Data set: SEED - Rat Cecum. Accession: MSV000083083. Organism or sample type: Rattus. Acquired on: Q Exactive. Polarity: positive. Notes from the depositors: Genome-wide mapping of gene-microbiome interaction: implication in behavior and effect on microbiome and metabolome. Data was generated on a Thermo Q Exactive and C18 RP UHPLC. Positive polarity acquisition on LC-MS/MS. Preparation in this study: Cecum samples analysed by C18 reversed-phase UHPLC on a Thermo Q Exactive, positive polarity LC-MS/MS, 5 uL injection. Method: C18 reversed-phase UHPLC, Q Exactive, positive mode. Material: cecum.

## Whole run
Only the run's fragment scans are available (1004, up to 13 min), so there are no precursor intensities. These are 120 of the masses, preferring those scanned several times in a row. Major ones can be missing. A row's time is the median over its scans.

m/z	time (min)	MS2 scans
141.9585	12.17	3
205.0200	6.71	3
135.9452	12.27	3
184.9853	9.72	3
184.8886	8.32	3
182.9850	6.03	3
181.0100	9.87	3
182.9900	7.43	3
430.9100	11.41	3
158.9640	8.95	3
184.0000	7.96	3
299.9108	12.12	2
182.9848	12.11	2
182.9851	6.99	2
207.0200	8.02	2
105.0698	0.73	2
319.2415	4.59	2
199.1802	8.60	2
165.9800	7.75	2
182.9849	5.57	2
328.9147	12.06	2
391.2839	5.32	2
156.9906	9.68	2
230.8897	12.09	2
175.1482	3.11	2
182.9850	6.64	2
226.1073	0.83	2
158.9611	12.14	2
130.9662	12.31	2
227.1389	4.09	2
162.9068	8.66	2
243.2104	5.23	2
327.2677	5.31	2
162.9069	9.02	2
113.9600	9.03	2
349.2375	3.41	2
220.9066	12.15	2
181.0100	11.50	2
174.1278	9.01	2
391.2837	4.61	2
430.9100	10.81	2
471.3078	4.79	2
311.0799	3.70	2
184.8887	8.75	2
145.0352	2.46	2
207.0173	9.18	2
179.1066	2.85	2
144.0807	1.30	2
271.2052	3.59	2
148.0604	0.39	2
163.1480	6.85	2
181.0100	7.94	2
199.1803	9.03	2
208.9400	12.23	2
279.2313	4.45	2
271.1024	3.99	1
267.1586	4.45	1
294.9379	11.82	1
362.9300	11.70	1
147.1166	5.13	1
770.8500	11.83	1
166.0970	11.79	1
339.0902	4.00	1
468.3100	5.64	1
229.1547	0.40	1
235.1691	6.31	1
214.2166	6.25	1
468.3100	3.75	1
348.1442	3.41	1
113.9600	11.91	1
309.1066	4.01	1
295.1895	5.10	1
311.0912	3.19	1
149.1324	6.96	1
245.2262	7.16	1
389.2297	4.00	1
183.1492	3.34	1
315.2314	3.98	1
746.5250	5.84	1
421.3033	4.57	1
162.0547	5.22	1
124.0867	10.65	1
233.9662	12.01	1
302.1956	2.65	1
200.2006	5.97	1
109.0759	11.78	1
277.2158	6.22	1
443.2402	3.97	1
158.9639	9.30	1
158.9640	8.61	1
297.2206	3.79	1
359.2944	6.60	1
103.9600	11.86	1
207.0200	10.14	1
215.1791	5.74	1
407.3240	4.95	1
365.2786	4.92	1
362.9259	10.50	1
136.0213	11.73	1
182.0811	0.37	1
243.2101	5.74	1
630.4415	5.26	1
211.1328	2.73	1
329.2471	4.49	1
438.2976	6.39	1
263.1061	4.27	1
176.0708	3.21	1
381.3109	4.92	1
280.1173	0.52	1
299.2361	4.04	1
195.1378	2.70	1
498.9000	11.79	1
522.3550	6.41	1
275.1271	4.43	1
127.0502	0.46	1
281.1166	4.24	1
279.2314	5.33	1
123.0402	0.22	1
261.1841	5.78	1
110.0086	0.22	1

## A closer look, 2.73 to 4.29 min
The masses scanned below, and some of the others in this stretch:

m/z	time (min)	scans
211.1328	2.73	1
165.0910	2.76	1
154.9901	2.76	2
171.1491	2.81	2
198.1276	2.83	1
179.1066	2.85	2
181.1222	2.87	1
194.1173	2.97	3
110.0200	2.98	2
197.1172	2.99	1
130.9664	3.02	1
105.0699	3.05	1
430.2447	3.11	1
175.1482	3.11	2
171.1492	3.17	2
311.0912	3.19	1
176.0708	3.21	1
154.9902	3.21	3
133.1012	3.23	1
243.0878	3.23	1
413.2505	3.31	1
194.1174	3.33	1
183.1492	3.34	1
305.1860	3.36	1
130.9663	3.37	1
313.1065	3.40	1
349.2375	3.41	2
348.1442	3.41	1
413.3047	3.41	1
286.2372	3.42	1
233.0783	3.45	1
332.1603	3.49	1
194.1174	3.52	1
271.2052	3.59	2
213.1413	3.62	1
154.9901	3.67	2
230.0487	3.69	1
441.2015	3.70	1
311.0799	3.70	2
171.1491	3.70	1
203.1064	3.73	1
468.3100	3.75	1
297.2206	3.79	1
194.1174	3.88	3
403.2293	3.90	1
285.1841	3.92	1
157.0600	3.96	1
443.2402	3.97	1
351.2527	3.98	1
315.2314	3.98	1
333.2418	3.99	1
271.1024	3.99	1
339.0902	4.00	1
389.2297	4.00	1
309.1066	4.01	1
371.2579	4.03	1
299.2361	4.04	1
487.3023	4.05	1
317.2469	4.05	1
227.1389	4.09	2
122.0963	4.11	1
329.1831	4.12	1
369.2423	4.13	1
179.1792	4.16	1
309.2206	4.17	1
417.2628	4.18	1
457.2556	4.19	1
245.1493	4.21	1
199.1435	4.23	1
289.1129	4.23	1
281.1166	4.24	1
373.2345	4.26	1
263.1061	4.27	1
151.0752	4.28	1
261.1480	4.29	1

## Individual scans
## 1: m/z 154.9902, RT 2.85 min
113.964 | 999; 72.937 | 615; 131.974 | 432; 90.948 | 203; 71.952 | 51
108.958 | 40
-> Reads as inorganic or metal-containing ion. Estimated probability 0.80.

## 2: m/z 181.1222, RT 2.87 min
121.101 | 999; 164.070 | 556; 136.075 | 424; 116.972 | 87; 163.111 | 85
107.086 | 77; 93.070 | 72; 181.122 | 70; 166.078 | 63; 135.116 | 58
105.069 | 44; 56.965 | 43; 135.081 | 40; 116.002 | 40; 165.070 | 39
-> C11H17O2+; most likely C11H16O2 as [M+H]+. No structure assigned. This scan alone may not settle the call. Estimated probability 0.77.
Ranked candidates for C11H16O2 [M+H]+: Dihydroactinidiolide, CC1(C)CCCC2(C)OC(=O)C=C12 (27%); 5,6,7a-trimethyl-3,3a,4,7-tetrahydro-1-benzofuran-2-one, CC1=C(C)CC2(C)OC(=O)CC2C1 (7%); O=C1CC2CCCC3CCCC32O1 (4%); 6,6,8-trimethyl-2-oxabicyclo[3.3.1]non-7-en-3-one, CC1=CC(C)(C)C2CC(=O)OC1C2 (4%); 7-oxatricyclo[4.3.3.01,6]dodecan-8-one, O=C1CC23CCCCC2(CCC3)O1 (3%); something else (55%)
Assigned peaks: 93.070 C7H9+; 105.069 C8H9+; 107.086 C8H11+; 121.101 C9H13+; 135.116 C10H15+; 163.111 C11H15O+; 181.122 C11H17O2+ (precursor)

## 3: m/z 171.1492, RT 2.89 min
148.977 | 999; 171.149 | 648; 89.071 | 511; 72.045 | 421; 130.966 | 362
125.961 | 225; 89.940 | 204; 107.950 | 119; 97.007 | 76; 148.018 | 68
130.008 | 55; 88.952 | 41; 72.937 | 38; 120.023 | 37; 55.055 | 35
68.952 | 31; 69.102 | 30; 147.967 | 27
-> Tentative composition C9H19N2O+. Some main peaks are unassigned, so the spectrum may be mixed.

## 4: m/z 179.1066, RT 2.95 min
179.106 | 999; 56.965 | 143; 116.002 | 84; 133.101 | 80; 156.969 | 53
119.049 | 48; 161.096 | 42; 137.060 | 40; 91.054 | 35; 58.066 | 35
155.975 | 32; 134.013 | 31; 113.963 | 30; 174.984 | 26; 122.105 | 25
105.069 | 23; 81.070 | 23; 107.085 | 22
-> Ion formula C11H15O2+; adduct and structure open. This scan alone may not settle the call.

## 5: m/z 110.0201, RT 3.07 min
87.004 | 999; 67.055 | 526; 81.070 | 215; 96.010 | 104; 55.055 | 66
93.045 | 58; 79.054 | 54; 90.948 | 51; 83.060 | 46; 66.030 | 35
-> Reads as inorganic or metal-containing ion. This scan alone may not settle the call. Estimated probability 0.90.

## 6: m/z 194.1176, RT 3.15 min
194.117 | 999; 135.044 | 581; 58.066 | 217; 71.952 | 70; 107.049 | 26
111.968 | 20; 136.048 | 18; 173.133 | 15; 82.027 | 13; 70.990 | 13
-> [M]+ of C11H16NO2; best candidate, uncertain: (4-carboxyphenyl)methyl-trimethylazanium, C[N+](C)(C)Cc1ccc(C(=O)O)cc1. Estimated probability 0.57.
Ranked candidates for C11H16NO2 [M]+: (4-carboxyphenyl)methyl-trimethylazanium, C[N+](C)(C)Cc1ccc(C(=O)O)cc1 (57%); (3-carboxyphenyl)methyl-trimethylazanium, C[N+](C)(C)Cc1cccc(C(=O)O)c1 (6%); something else (37%)
Assigned peaks: 58.066 C3H8N+; 107.049 C7H7O+; 135.044 C8H7O2+; 194.117 C11H16NO2+ (precursor)

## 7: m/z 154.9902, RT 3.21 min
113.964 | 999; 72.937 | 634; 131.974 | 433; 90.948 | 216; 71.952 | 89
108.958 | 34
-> Reads as inorganic or metal-containing ion. Estimated probability 0.80.

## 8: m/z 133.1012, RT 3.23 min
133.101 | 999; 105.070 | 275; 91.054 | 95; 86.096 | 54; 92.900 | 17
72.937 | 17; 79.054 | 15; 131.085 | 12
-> Neutral losses: C2H4 to 105.070, C3H6 to 91.054. Fragments with one fitting formula: 105.070 C8H9+, 91.054 C7H7+, 79.054 C6H7+.

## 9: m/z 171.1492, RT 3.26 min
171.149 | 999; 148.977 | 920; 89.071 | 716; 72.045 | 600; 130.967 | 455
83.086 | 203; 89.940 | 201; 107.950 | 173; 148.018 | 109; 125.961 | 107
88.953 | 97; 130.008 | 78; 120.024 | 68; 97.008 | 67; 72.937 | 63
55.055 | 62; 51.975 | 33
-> Tentative composition C9H19N2O+.

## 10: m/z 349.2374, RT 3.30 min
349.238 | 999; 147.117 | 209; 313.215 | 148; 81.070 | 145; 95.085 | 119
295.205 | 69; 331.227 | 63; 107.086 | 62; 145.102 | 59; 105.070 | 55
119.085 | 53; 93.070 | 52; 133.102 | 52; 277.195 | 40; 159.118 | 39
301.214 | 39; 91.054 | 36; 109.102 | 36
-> [M+H]+ of C21H32O4; a weak lead is Alfadolone, CC12CC(=O)C3C(CCC4CC(O)CCC43C)C1CCC2C(=O)CO or something close to it. Estimated probability 0.65.
Ranked candidates for C21H32O4 [M+H]+: Alfadolone, CC12CC(=O)C3C(CCC4CC(O)CCC43C)C1CCC2C(=O)CO (44%); CC(=O)C1(O)CCC2C3CCC4CC(O)CCC4(C)C3C(=O)CC21C (20%); CC(=O)C1CCC2C3CCC4CC(O)C(O)CC4(C)C3C(=O)CC12C (7%); something else (29%)
Assigned peaks: 81.070 C6H9+; 91.054 C7H7+; 93.070 C7H9+; 95.085 C7H11+; 105.070 C8H9+; 107.086 C8H11+; 109.102 C8H13+; 119.085 C9H11+; 133.102 C10H13+; 145.102 C11H13+; 147.117 C11H15+; 277.195 C21H25+; 295.205 C21H27O+; 313.215 C21H29O2+; 331.227 C21H31O3+; 349.238 C21H33O4+ (precursor)

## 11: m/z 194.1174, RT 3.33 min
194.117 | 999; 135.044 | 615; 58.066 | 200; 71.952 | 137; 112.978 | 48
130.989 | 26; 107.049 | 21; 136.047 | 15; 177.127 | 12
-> C11H16NO2+; most likely C11H16NO2 as [M]+. No structure assigned. Estimated probability 0.80.
Ranked candidates for C11H16NO2 [M]+: (4-carboxyphenyl)methyl-trimethylazanium, C[N+](C)(C)Cc1ccc(C(=O)O)cc1 (48%); (3-carboxyphenyl)methyl-trimethylazanium, C[N+](C)(C)Cc1cccc(C(=O)O)c1 (3%); something else (49%)
Assigned peaks: 58.066 C3H8N+; 135.044 C8H7O2+; 194.117 C11H16NO2+ (precursor)

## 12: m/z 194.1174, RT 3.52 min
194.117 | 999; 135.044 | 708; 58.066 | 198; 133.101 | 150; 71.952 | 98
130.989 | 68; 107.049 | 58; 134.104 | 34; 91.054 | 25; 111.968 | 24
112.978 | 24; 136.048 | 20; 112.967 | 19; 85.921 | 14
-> C11H16NO2+; most likely C11H16NO2 as [M]+. No structure assigned. Estimated probability 0.79.
Ranked candidates for C11H16NO2 [M]+: (4-carboxyphenyl)methyl-trimethylazanium, C[N+](C)(C)Cc1ccc(C(=O)O)cc1 (48%); (3-carboxyphenyl)methyl-trimethylazanium, C[N+](C)(C)Cc1cccc(C(=O)O)c1 (3%); something else (49%)
Assigned peaks: 58.066 C3H8N+; 107.049 C7H7O+; 133.101 C10H13+; 135.044 C8H7O2+; 194.117 C11H16NO2+ (precursor)

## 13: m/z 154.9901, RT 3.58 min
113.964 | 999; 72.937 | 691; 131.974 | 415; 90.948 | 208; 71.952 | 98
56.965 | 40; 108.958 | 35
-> Reads as inorganic or metal-containing ion. Estimated probability 0.80.

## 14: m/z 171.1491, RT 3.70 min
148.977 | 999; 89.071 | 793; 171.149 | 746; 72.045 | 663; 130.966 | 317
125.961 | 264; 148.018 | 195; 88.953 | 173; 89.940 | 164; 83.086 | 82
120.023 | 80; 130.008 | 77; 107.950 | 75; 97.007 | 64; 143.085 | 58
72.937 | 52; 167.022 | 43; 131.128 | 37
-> Tentative composition C9H19N2O+.

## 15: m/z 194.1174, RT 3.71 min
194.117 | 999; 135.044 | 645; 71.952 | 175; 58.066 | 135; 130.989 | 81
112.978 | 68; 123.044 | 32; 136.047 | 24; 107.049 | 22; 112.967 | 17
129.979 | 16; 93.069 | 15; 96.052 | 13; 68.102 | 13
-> C11H16NO2+; most likely C11H16NO2 as [M]+. No structure assigned. Estimated probability 0.80.
Ranked candidates for C11H16NO2 [M]+: (4-carboxyphenyl)methyl-trimethylazanium, C[N+](C)(C)Cc1ccc(C(=O)O)cc1 (48%); (3-carboxyphenyl)methyl-trimethylazanium, C[N+](C)(C)Cc1cccc(C(=O)O)c1 (3%); something else (49%)
Assigned peaks: 58.066 C3H8N+; 123.044 C7H7O2+; 135.044 C8H7O2+; 194.117 C11H16NO2+ (precursor)

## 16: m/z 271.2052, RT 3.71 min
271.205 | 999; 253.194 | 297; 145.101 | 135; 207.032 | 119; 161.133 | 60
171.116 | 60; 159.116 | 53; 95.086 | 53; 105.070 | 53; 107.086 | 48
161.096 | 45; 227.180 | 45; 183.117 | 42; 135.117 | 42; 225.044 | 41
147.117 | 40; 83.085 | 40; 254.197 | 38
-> Ion formula C19H27O+; adduct and structure open. Estimated probability 1.00.
Ranked candidates: CC12CCC3C(CC=C4CCCCC43C)C1=CCC2=O as [M+H]+ (34%); Dehydroepiandrosterone, CC12CCC3C(CC=C4CC(O)CCC43C)C1CCC2=O as [M+H-H2O]+ (6%); something else (60%)
Assigned peaks: 83.085 C6H11+; 95.086 C7H11+; 105.070 C8H9+; 107.086 C8H11+; 135.117 C10H15+; 145.101 C11H13+; 147.117 C11H15+; 159.116 C12H15+; 161.096 C11H13O+; 161.133 C12H17+; 171.116 C13H15+; 183.117 C14H15+; 227.180 C17H23+; 271.205 C19H27O+ (precursor)

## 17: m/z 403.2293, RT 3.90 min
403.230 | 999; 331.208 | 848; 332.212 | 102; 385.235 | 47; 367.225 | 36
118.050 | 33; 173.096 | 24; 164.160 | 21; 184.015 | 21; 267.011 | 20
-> C18H36NaO8+; most likely C18H36O8 as [M+Na]+. No structure assigned. Estimated probability 0.95.
Assigned peaks: 331.208 C15H32NaO6+; 403.230 C18H36NaO8+ (precursor)

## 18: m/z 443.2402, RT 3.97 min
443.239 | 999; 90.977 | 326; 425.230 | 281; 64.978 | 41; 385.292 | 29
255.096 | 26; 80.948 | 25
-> Ion formula C24H36NaO6+; adduct and structure open. This scan alone may not settle the call.

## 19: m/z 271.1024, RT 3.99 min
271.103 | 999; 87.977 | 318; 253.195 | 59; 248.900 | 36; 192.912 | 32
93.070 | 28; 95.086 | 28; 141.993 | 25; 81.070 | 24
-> No confident match or formula.

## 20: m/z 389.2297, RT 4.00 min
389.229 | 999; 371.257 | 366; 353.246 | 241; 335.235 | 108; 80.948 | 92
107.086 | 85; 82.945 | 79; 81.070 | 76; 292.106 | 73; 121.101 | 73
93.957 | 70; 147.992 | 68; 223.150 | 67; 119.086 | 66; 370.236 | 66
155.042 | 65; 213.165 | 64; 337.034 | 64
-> Tentative composition C21H34NaO5+. This scan alone may not settle the call.

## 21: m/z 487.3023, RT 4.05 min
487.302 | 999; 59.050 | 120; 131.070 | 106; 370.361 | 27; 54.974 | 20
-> C27H44NaO6+; most likely C27H44O6 as [M+Na]+. No structure assigned. This scan alone may not settle the call. Estimated probability 0.71.
Ranked candidates for C27H44O6 [M+Na]+: Ecdysone, CC(C(O)CCC(C)(C)O)C1CCC2(O)C3=CC(=O)C4CC(O)C(O)CC4(C)C3CCC12C (23%); Ponasterone A, CC(C)CCC(O)C(C)(O)C1CCC2(O)C3=CC(=O)C4CC(O)C(O)CC4(C)C3CCC12C (7%); something else (70%)
Assigned peaks: 59.050 C3H7O+; 131.070 C6H11O3+; 487.302 C27H44NaO6+ (precursor)

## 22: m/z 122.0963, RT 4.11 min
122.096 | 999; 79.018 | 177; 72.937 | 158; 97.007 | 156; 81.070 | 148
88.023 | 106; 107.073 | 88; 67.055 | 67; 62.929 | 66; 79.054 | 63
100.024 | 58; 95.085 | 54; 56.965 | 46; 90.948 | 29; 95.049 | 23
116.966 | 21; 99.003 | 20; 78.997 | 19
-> Ion formula C8H12N+; adduct and structure open. This scan alone may not settle the call.

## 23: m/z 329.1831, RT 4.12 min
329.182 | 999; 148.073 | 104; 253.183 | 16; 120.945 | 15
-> C17H26N2NaO3+; most likely C17H26N2O3 as [M+Na]+. No structure assigned. Estimated probability 0.76.
Ranked candidates for C17H26N2O3 [M+Na]+: 8-[[4-(dimethylamino)benzoyl]amino]octanoic acid, CN(C)c1ccc(C(=O)NCCCCCCCC(=O)O)cc1 (33%); something else (67%)
Assigned peaks: 148.073 C7H11NNaO+; 329.182 C17H26N2NaO3+ (precursor)

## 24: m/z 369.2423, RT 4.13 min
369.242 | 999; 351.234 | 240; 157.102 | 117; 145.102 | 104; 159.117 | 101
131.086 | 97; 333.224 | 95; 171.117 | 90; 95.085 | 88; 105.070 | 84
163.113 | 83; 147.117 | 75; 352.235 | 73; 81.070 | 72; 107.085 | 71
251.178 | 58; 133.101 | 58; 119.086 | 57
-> Tentative composition C24H33O3+. Estimated probability 0.76.
Assigned peaks: 81.070 C6H9+; 95.085 C7H11+; 105.070 C8H9+; 107.085 C8H11+; 119.086 C9H11+; 131.086 C10H11+; 133.101 C10H13+; 145.102 C11H13+; 147.117 C11H15+; 159.117 C12H15+; 163.113 C11H15O+; 171.117 C13H15+; 369.242 C24H33O3+ (precursor)

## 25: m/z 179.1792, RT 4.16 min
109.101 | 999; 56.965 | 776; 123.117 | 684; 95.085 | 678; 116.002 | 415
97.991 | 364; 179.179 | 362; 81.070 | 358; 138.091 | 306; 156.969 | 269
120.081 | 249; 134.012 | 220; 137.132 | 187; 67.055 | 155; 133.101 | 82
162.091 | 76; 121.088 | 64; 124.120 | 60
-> Neutral losses: C3H6 to 137.132, C4H8 to 123.117. Fragments with one fitting formula: 137.132 C10H17+, 123.117 C9H15+, 109.101 C8H13+, 95.085 C7H11+, 81.070 C6H9+, 67.055 C5H7+.

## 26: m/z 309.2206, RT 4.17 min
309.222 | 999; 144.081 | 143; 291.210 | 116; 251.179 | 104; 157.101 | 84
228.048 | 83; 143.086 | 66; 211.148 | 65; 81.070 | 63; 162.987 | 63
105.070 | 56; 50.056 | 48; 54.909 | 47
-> Ion formula C22H29O+; adduct and structure open. Another ion of the same compound would help confirm this. Estimated probability 0.91.
Assigned peaks: 81.070 C6H9+; 105.070 C8H9+; 143.086 C11H11+; 157.101 C12H13+; 211.148 C16H19+; 251.179 C19H23+; 291.210 C22H27+; 309.222 C22H29O+ (precursor)

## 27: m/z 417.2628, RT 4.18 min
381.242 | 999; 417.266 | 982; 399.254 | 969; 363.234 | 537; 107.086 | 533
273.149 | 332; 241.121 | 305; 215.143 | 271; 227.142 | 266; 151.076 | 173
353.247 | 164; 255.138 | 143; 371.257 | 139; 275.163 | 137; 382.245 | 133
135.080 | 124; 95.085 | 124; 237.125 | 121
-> Neutral losses: 2 H2O to 381.242, CH2O2 to 371.257, CH2O2 + H2O to 353.247. Fragments with one fitting formula: 151.076 C9H11O2+, 107.086 C8H11+, 95.085 C7H11+.

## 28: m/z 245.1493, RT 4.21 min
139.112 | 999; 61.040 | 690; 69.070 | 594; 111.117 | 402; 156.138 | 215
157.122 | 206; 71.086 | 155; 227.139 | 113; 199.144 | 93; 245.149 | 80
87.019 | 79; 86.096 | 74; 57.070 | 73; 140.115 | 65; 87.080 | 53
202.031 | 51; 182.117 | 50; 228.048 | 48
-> [M+H]+ of C11H20N2O4; best candidate, uncertain: 2-(carbamoylcarbamoyl)-2-ethyl-3-methylhexanoic acid, CCCC(C)C(CC)(C(=O)O)C(=O)NC(N)=O. Estimated probability 0.67.
Ranked candidates for C11H20N2O4 [M+H]+: 2-(carbamoylcarbamoyl)-2-ethyl-3-methylhexanoic acid, CCCC(C)C(CC)(C(=O)O)C(=O)NC(N)=O (67%); something else (33%)
Assigned peaks: 57.070 C4H9+; 69.070 C5H9+; 71.086 C5H11+; 86.096 C5H12N+; 87.019 C2H3N2O2+; 87.080 C5H11O+; 111.117 C8H15+; 139.112 C9H15O+; 156.138 C9H18NO+; 157.122 C9H17O2+; 182.117 C10H16NO2+; 199.144 C10H19N2O2+; 227.139 C11H19N2O3+; 245.149 C11H21N2O4+ (precursor)

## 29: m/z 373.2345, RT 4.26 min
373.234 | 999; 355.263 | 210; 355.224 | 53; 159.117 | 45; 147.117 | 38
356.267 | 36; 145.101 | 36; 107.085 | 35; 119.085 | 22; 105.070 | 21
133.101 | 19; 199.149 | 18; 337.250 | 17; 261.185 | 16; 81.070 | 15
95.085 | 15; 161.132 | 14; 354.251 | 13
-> Tentative composition C21H34NaO4+. Estimated probability 0.50.
Ranked candidates for C21H34O4 [M+Na]+: Tetrahydrocorticosterone, CC12CC(O)C3C(CCC4CC(O)CCC43C)C1CCC2C(=O)CO (38%); something else (62%)
Assigned peaks: 81.070 C6H9+; 95.085 C7H11+; 105.070 C8H9+; 107.085 C8H11+; 119.085 C9H11+; 133.101 C10H13+; 145.101 C11H13+; 147.117 C11H15+; 159.117 C12H15+; 161.132 C12H17+; 199.149 C15H19+; 261.185 C17H25O2+; 355.224 C21H32NaO3+; 373.234 C21H34NaO4+ (precursor)

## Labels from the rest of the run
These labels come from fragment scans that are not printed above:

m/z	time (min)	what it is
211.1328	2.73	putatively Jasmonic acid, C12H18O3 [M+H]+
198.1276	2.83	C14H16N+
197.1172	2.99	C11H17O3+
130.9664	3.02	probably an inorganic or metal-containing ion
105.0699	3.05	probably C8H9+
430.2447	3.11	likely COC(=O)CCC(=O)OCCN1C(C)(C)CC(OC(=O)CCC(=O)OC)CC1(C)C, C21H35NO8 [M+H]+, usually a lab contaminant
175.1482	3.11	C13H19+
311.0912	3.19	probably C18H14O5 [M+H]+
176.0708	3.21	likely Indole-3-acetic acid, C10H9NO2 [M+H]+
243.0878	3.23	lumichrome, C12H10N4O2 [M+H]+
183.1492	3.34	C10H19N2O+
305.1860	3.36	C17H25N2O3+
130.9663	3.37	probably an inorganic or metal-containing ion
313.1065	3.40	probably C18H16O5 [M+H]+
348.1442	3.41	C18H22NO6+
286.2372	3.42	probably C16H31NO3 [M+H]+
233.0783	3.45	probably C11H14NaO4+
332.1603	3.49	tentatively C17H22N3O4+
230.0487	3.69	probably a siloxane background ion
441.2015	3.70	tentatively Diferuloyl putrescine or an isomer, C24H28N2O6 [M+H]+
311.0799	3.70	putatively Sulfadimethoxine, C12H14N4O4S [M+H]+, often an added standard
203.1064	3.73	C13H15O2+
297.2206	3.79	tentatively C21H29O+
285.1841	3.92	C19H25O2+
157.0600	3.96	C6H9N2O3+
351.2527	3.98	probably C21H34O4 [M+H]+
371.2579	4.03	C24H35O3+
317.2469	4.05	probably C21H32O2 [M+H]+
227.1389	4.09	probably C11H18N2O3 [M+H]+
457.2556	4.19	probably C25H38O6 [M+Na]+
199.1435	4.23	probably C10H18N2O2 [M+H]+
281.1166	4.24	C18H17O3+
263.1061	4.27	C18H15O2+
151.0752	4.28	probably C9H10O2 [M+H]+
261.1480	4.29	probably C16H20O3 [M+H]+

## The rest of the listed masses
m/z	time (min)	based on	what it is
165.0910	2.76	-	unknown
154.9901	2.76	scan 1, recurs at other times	probably an inorganic or metal-containing ion (perhaps background, or a peak's tail)
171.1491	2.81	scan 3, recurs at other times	tentatively C9H19N2O+ (the spectrum may be mixed) (perhaps background, or a peak's tail)
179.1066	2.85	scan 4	probably C11H15O2+
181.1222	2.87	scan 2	probably C11H16O2 [M+H]+
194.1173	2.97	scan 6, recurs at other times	tentatively (4-carboxyphenyl)methyl-trimethylazanium, C11H16NO2 [M]+, usually a lab contaminant (perhaps background, or a peak's tail)
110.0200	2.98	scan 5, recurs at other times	probably an inorganic or metal-containing ion (perhaps background, or a peak's tail)
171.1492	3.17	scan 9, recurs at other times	tentatively C9H19N2O+ (perhaps background, or a peak's tail)
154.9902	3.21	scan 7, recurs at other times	probably an inorganic or metal-containing ion (perhaps background, or a peak's tail)
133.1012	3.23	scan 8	unknown
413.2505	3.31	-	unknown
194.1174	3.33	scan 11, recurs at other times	probably C11H16NO2 [M]+ (perhaps background, or a peak's tail)
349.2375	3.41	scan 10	tentatively Alfadolone or an isomer, C21H32O4 [M+H]+
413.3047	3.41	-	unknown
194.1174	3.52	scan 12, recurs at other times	probably C11H16NO2 [M]+ (perhaps background, or a peak's tail)
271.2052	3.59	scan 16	C19H27O+
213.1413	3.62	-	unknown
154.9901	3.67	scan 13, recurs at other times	probably an inorganic or metal-containing ion (perhaps background, or a peak's tail)
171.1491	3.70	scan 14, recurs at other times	tentatively C9H19N2O+ (perhaps background, or a peak's tail)
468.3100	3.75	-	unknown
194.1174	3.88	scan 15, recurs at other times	probably C11H16NO2 [M]+ (perhaps background, or a peak's tail)
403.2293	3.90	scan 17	probably C18H36O8 [M+Na]+
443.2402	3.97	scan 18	probably C24H36NaO6+
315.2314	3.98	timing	probably [M+H-2H2O]+ of the molecule that gives 351.2527 (C21H34O4)
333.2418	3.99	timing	probably [M+H-H2O]+ of the molecule that gives 351.2527 (C21H34O4)
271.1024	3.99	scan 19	unknown
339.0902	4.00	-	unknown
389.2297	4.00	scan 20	tentatively C21H34NaO5+
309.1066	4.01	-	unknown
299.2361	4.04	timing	probably [M+H-H2O]+ of the molecule that gives 317.2469 (C21H32O2)
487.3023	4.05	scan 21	probably C27H44O6 [M+Na]+
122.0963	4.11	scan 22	probably C8H12N+
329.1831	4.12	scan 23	probably C17H26N2O3 [M+Na]+
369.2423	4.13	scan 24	tentatively C24H33O3+
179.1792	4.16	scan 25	unknown
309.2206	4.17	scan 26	probably C22H29O+
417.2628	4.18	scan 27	unknown
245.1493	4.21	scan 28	tentatively 2-(carbamoylcarbamoyl)-2-ethyl-3-methylhexanoic acid, C11H20N2O4 [M+H]+
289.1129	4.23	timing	probably [M+2Na-H]+ of the molecule that gives 245.1493 (C11H20N2O4)
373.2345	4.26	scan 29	tentatively C21H34NaO4+

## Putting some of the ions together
- At 3.98 min, 3 masses probably come from one molecule, C21H34O4: 351.2527 [M+H]+, 333.2418 [M+H-H2O]+ and 315.2314 [M+H-2H2O]+.
- At 4.05 min, 2 masses probably come from one molecule, C21H32O2: 317.2469 [M+H]+ and 299.2361 [M+H-H2O]+.
- At 4.21 min, 2 masses probably come from one molecule, tentatively 2-(carbamoylcarbamoyl)-2-ethyl-3-methylhexanoic acid (C11H20N2O4): 245.1493 [M+H]+ and 289.1129 [M+2Na-H]+.